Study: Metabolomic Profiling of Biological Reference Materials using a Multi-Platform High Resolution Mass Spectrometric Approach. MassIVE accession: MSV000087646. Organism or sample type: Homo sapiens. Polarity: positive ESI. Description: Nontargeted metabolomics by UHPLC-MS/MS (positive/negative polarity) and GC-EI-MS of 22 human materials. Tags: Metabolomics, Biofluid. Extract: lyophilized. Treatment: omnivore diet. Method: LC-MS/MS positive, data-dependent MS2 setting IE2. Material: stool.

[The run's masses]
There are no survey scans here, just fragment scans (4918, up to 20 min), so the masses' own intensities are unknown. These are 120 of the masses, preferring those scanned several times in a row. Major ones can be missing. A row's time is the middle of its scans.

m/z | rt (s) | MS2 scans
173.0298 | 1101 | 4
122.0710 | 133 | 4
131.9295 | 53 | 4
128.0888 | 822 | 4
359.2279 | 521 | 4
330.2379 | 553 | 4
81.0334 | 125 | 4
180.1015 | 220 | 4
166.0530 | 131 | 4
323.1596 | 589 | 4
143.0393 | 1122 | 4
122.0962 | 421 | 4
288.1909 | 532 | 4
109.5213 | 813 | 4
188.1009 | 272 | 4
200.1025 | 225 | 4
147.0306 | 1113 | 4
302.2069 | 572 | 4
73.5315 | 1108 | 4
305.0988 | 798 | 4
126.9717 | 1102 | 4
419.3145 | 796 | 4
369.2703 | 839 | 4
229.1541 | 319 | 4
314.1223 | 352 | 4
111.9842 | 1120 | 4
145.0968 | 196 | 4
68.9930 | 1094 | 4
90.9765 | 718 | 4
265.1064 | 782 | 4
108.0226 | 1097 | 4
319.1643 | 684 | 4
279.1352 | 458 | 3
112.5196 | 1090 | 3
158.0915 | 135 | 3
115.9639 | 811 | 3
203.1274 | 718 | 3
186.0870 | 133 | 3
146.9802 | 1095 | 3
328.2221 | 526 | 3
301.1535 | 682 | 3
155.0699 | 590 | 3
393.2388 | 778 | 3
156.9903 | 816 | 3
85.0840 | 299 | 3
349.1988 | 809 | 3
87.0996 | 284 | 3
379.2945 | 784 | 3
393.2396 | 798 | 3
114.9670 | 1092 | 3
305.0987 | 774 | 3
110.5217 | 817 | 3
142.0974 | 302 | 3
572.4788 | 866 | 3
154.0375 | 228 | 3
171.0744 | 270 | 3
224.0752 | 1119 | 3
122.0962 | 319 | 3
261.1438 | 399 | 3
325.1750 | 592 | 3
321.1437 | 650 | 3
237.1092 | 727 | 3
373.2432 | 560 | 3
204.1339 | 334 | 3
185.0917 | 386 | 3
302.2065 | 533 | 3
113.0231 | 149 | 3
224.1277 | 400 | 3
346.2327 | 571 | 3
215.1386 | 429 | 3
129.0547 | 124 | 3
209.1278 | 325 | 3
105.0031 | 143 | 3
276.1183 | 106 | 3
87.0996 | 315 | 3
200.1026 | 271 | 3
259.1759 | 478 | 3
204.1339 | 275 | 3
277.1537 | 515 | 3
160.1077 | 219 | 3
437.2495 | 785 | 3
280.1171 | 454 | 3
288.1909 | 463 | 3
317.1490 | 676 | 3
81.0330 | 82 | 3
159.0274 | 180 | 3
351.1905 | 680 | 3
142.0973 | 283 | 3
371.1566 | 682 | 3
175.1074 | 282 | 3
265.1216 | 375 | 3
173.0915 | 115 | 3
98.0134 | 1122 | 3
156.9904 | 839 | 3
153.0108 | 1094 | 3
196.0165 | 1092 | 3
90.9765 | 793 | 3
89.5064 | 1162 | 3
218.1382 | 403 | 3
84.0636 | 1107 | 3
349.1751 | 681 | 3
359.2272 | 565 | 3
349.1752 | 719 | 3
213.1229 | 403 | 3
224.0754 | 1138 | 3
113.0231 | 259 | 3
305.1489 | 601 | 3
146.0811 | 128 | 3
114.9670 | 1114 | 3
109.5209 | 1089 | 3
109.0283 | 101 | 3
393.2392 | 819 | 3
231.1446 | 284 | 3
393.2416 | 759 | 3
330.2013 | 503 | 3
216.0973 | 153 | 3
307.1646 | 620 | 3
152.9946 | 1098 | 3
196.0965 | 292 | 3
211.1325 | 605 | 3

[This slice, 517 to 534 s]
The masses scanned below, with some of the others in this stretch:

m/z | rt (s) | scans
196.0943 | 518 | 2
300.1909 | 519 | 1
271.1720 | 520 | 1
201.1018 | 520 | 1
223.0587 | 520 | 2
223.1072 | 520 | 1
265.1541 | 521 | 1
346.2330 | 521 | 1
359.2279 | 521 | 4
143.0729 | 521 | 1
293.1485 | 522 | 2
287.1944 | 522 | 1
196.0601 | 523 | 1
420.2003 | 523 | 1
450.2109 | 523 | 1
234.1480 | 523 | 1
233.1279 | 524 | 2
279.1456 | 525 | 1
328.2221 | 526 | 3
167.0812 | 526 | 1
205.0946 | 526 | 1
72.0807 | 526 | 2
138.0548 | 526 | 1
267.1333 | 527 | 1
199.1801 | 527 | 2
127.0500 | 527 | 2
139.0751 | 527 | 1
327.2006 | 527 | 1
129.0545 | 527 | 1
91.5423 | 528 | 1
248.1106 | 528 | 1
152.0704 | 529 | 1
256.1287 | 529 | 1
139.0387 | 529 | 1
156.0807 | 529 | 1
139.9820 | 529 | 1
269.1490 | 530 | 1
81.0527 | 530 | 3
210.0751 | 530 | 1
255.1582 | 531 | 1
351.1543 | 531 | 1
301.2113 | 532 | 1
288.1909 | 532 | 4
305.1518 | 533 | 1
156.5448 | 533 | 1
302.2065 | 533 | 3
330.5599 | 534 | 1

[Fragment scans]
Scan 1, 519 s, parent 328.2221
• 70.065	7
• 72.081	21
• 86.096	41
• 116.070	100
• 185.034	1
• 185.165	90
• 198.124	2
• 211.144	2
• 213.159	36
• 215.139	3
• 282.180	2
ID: C16H30N3O4+; most likely C16H29N3O4 as [M+H]+. No structure assigned.
Ranked candidates for C16H29N3O4 [M+H]+:
Ile-Val-Pro, CCC(C)C(N)C(=O)NC(C(=O)N1CCCC1C(=O)O)C(C)C: 0.10
Val-Ile-Pro, CCC(C)C(NC(=O)C(N)C(C)C)C(=O)N1CCCC1C(=O)O: 0.08
Leu-Val-Pro, CC(C)CC(N)C(=O)NC(C(=O)N1CCCC1C(=O)O)C(C)C: 0.06
Val-Leu-Pro, CC(C)CC(NC(=O)C(N)C(C)C)C(=O)N1CCCC1C(=O)O: 0.04
none of these: 0.72
Peak formulas, by exact mass:
70.065 C4H8N+
72.081 C4H10N+
86.096 C5H12N+
116.070 C5H10NO2+
185.165 C10H21N2O+ (C6H9NO3 lost)
213.159 C11H21N2O2+ (C5H9NO2 lost)

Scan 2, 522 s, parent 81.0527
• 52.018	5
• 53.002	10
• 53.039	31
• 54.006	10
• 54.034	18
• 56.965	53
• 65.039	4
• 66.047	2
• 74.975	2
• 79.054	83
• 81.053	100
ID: No annotation.

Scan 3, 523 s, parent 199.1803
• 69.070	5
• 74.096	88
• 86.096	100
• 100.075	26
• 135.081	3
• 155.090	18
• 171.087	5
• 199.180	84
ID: Composition C11H23N2O+; not identified further. This scan alone may not settle the call.
Peak formulas, by exact mass:
69.070 C5H9+ (C6H14N2O lost)
74.096 C4H12N+ (C7H11NO lost)
86.096 C5H12N+ (C6H11NO lost)
100.075 C5H10NO+ (C6H13N lost)
199.180 C11H23N2O+ (precursor)

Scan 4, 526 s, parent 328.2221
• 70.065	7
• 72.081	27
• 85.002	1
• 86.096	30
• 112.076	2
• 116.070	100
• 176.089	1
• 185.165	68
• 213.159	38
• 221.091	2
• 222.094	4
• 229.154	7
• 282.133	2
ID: C16H30N3O4+; most likely C16H29N3O4 as [M+H]+. No structure assigned.
Ranked candidates for C16H29N3O4 [M+H]+:
Ile-Val-Pro, CCC(C)C(N)C(=O)NC(C(=O)N1CCCC1C(=O)O)C(C)C: 0.10
Val-Ile-Pro, CCC(C)C(NC(=O)C(N)C(C)C)C(=O)N1CCCC1C(=O)O: 0.08
Leu-Val-Pro, CC(C)CC(N)C(=O)NC(C(=O)N1CCCC1C(=O)O)C(C)C: 0.06
Val-Leu-Pro, CC(C)CC(NC(=O)C(N)C(C)C)C(=O)N1CCCC1C(=O)O: 0.04
none of these: 0.72
Peak formulas, by exact mass:
70.065 C4H8N+
72.081 C4H10N+
86.096 C5H12N+
116.070 C5H10NO2+
185.165 C10H21N2O+ (C6H9NO3 lost)
213.159 C11H21N2O2+ (C5H9NO2 lost)
229.154 C11H21N2O3+ (C5H9NO lost)

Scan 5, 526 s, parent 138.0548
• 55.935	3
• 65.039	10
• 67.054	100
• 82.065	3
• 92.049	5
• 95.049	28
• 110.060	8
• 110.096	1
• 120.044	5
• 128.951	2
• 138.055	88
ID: Composition C7H8NO2+; not identified further.
Peak formulas, by exact mass:
65.039 C5H5+ (C2H3NO2 lost)
67.054 C5H7+ (C2HNO2 lost)
92.049 C6H6N+ (CH2O2 lost)
95.049 C6H7O+ (HNCO lost)
110.060 C6H8NO+ (CO lost)
120.044 C7H6NO+ (H2O lost)
138.055 C7H8NO2+ (precursor)

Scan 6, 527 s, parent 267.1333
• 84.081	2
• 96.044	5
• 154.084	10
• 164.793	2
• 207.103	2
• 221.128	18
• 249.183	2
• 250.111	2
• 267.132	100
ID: C13H19N2O4+; most likely C13H18N2O4 as [M+H]+. No structure assigned.
Ranked candidates for C13H18N2O4 [M+H]+:
2-{2-oxo-2-[4-(1H-pyrroL-1-yl)piperidino]ethoxy}acetic acid, O=C(O)COCC(=O)N1CCC(n2cccc2)CC1: 0.12
COc1cc(OC)nc(C2CCCCC2C(=O)O)n1: 0.05
none of these: 0.83
Peak formulas, by exact mass:
84.081 C5H10N+ (C8H9NO4 lost)
96.044 C5H6NO+ (C8H13NO3 lost)
221.128 C12H17N2O2+ (CH2O2 lost)
267.132 C13H19N2O4+ (precursor)

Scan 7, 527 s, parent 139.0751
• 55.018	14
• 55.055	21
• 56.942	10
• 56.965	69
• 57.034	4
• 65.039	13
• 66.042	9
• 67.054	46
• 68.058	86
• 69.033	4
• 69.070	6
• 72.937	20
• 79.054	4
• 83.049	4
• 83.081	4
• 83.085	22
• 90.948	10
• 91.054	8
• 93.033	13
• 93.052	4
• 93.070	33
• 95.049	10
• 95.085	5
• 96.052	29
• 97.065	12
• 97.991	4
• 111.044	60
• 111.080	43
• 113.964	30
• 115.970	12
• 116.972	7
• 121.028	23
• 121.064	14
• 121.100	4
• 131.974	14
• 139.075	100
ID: Composition C8H11O2+; not identified further.

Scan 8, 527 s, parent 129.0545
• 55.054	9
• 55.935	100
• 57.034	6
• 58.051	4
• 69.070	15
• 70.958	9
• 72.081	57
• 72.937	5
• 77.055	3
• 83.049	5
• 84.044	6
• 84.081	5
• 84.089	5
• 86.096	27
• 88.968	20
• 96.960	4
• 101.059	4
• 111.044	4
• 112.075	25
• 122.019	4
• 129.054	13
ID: Small ions: 84.044 C4H6NO+, 83.049 C5H7O+, 69.070 C5H9+, 57.034 C3H5O+, 55.054 C4H7+.

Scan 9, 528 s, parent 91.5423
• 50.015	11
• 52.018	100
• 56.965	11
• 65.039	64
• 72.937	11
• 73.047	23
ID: Unknown.

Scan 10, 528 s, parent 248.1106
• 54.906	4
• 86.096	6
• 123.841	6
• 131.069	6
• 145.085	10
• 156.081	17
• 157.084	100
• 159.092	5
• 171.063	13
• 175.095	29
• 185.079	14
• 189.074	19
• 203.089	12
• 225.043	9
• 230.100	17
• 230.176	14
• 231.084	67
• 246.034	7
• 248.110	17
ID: Best ion formula, uncertain: C13H15N2O3+. What was isolated is the M+1 isotope of that ion.

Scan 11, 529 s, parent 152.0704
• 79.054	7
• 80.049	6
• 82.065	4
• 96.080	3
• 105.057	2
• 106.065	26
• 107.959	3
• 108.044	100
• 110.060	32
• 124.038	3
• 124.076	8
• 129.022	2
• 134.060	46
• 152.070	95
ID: Composition C8H10NO2+; not identified further.
Ranked candidates for C8H11NO3 [M+H-H2O]+:
1-(2-hydroxyethyl)-5-(hydroxymethyl)pyrrole-2-carbaldehyde, O=Cc1ccc(CO)n1CCO: 0.40
none of these: 0.60
Peak formulas, by exact mass:
79.054 C6H7+ (C2H3NO2 lost)
80.049 C5H6N+ (C3H4O2 lost)
106.065 C7H8N+ (CH2O2 lost)
108.044 C6H6NO+ (C2H4O lost)
110.060 C6H8NO+ (C2H2O lost)
124.076 C7H10NO+ (CO lost)
134.060 C8H8NO+ (H2O lost)
152.070 C8H10NO2+ (precursor)

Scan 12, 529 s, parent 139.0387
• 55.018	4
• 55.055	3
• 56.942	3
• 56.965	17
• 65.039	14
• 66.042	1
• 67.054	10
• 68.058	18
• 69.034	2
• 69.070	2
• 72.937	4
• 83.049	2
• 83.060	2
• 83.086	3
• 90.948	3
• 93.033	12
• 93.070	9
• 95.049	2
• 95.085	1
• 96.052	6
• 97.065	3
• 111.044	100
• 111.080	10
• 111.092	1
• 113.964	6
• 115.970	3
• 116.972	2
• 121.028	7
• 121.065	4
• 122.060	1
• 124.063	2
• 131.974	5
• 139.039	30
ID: C7H7O3+; most likely C7H6O3 as [M+H]+. No structure assigned.
Ranked candidates for C7H6O3 [M+H]+:
3,4-Dihydroxybenzaldehyde, O=Cc1ccc(O)c(O)c1: 0.28
2,5-Dihydroxybenzaldehyde, O=Cc1cc(O)ccc1O: 0.11
2,3-Dihydroxybenzaldehyde, O=Cc1cccc(O)c1O: 0.10
3,5-Dihydroxybenzaldehyde, O=Cc1cc(O)cc(O)c1: 0.04
none of these: 0.47
Peak formulas, by exact mass:
55.018 C3H3O+ (C4H4O2 lost)
65.039 C5H5+ (C2H2O3 lost)
67.054 C5H7+ (C2O3 lost)
93.033 C6H5O+ (CH2O2 lost)
111.044 C6H7O2+ (CO lost)
121.028 C7H5O2+ (H2O lost)
139.039 C7H7O3+ (precursor)

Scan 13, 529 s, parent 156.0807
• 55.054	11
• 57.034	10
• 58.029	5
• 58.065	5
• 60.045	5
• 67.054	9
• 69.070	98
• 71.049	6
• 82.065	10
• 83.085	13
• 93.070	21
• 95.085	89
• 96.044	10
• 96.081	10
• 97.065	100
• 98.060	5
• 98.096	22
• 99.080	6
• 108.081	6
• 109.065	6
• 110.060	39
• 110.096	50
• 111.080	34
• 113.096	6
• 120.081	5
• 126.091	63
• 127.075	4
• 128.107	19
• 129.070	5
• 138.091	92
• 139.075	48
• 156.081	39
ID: Small ions: 129.070 C10H9+.

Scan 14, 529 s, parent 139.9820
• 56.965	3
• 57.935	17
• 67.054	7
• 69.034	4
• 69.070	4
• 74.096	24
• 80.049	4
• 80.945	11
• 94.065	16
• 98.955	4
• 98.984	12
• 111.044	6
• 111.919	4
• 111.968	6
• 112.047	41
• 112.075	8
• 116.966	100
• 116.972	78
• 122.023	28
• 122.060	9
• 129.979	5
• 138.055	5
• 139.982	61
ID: Reads as inorganic or metal-containing ion.

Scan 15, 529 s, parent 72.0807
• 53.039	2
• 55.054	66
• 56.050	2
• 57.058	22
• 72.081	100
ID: Composition C4H10N+; not identified further.
Peak formulas, by exact mass:
55.054 C4H7+ (NH3 lost)
72.081 C4H10N+ (precursor)

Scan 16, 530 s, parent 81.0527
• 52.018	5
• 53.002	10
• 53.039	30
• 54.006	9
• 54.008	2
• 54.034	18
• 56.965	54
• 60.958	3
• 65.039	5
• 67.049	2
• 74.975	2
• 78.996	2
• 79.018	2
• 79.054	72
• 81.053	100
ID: Not annotated.

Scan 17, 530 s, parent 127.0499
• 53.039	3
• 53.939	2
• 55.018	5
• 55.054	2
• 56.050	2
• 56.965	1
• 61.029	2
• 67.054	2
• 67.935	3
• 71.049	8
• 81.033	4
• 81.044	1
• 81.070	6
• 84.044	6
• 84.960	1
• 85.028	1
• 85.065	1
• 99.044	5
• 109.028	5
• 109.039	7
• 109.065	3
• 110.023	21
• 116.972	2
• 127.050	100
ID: [M+H]+ of C5H6N2O2, probably Thymine, Cc1cnc(O)nc1O.
Ranked candidates for C5H6N2O2 [M+H]+:
Thymine, Cc1cnc(O)nc1O: 0.87
none of these: 0.13
Peak formulas, by exact mass:
53.039 C4H5+ (CH2N2O2 lost)
55.018 C3H3O+ (C2H4N2O lost)
55.054 C4H7+ (CN2O2 lost)
56.050 C3H6N+ (C2HNO2 lost)
61.029 C2H5O2+ (C3H2N2 lost)
71.049 C4H7O+ (CN2O lost)
81.044 C4H5N2+ (CH2O2 lost)
84.044 C4H6NO+ (HNCO lost)
85.028 C4H5O2+ (CH2N2 lost)
109.039 C5H5N2O+ (H2O lost)
110.023 C5H4NO2+ (NH3 lost)
127.050 C5H7N2O2+ (precursor)

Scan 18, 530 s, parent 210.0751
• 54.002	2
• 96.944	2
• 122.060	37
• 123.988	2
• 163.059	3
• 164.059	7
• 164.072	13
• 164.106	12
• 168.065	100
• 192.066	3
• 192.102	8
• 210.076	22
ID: C10H12NO4+; most likely C10H11NO4 as [M+H]+. No structure assigned.
Peak formulas, by exact mass:
122.060 C7H8NO+ (C3H4O3 lost)
168.065 C8H10NO3+ (C2H2O lost)
210.076 C10H12NO4+ (precursor)

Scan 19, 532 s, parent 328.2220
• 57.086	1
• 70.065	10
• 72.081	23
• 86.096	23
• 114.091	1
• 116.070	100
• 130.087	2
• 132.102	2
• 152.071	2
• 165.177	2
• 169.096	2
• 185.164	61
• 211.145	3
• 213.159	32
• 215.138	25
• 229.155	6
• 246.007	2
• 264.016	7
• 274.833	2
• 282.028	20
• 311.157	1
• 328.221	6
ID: C16H30N3O4+; most likely C16H29N3O4 as [M+H]+. No structure assigned.
Ranked candidates for C16H29N3O4 [M+H]+:
Ile-Val-Pro, CCC(C)C(N)C(=O)NC(C(=O)N1CCCC1C(=O)O)C(C)C: 0.10
Val-Ile-Pro, CCC(C)C(NC(=O)C(N)C(C)C)C(=O)N1CCCC1C(=O)O: 0.08
Leu-Val-Pro, CC(C)CC(N)C(=O)NC(C(=O)N1CCCC1C(=O)O)C(C)C: 0.06
Val-Leu-Pro, CC(C)CC(NC(=O)C(N)C(C)C)C(=O)N1CCCC1C(=O)O: 0.04
none of these: 0.72
Peak formulas, by exact mass:
70.065 C4H8N+
72.081 C4H10N+
86.096 C5H12N+
116.070 C5H10NO2+
185.164 C10H21N2O+ (C6H9NO3 lost)
213.159 C11H21N2O2+ (C5H9NO2 lost)
215.138 C10H19N2O3+ (C6H11NO lost)
229.155 C11H21N2O3+ (C5H9NO lost)
328.221 C16H30N3O4+ (precursor)

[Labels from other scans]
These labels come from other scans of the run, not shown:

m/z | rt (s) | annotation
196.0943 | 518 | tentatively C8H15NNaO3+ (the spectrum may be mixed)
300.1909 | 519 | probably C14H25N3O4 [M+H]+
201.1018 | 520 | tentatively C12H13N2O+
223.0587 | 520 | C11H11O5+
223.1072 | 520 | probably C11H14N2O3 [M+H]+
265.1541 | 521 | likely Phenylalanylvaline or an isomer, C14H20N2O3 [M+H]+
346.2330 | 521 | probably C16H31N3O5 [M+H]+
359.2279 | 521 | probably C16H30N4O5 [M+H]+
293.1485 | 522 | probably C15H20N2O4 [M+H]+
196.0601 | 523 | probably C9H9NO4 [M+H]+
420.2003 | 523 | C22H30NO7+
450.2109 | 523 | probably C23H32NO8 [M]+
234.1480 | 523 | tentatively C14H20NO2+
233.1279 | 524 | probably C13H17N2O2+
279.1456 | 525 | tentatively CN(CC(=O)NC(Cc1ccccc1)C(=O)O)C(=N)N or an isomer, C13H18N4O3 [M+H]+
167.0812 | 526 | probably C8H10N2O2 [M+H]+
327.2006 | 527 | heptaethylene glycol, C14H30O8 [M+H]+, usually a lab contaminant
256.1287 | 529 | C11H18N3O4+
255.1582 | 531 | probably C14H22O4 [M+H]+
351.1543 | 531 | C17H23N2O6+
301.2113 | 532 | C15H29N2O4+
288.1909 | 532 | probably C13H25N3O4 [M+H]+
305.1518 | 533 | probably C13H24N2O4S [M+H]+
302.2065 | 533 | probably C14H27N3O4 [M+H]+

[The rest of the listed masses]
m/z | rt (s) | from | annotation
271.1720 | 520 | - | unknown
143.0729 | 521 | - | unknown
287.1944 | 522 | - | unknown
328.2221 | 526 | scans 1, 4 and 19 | probably C16H29N3O4 [M+H]+
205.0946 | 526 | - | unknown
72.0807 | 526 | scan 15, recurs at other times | C4H10N+ (perhaps background, or a peak's tail)
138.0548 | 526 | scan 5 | C7H8NO2+
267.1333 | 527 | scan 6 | probably C13H18N2O4 [M+H]+
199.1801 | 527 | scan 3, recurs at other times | probably C11H23N2O+ (perhaps background, or a peak's tail)
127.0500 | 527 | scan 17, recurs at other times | likely Thymine, C5H6N2O2 [M+H]+ (perhaps background, or a peak's tail)
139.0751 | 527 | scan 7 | probably C8H11O2+
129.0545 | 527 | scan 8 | unknown
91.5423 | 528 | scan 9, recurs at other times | unknown (perhaps background, or a peak's tail)
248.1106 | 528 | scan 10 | perhaps an isotope peak of C13H15N2O3+
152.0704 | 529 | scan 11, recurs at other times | C8H10NO2+ (perhaps background, or a peak's tail)
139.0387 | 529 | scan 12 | probably C7H6O3 [M+H]+
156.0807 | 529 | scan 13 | unknown
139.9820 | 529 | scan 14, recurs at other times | probably an inorganic or metal-containing ion (perhaps background, or a peak's tail)
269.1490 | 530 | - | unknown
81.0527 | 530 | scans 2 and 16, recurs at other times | unknown (perhaps background, or a peak's tail)
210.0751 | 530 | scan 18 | probably C10H11NO4 [M+H]+
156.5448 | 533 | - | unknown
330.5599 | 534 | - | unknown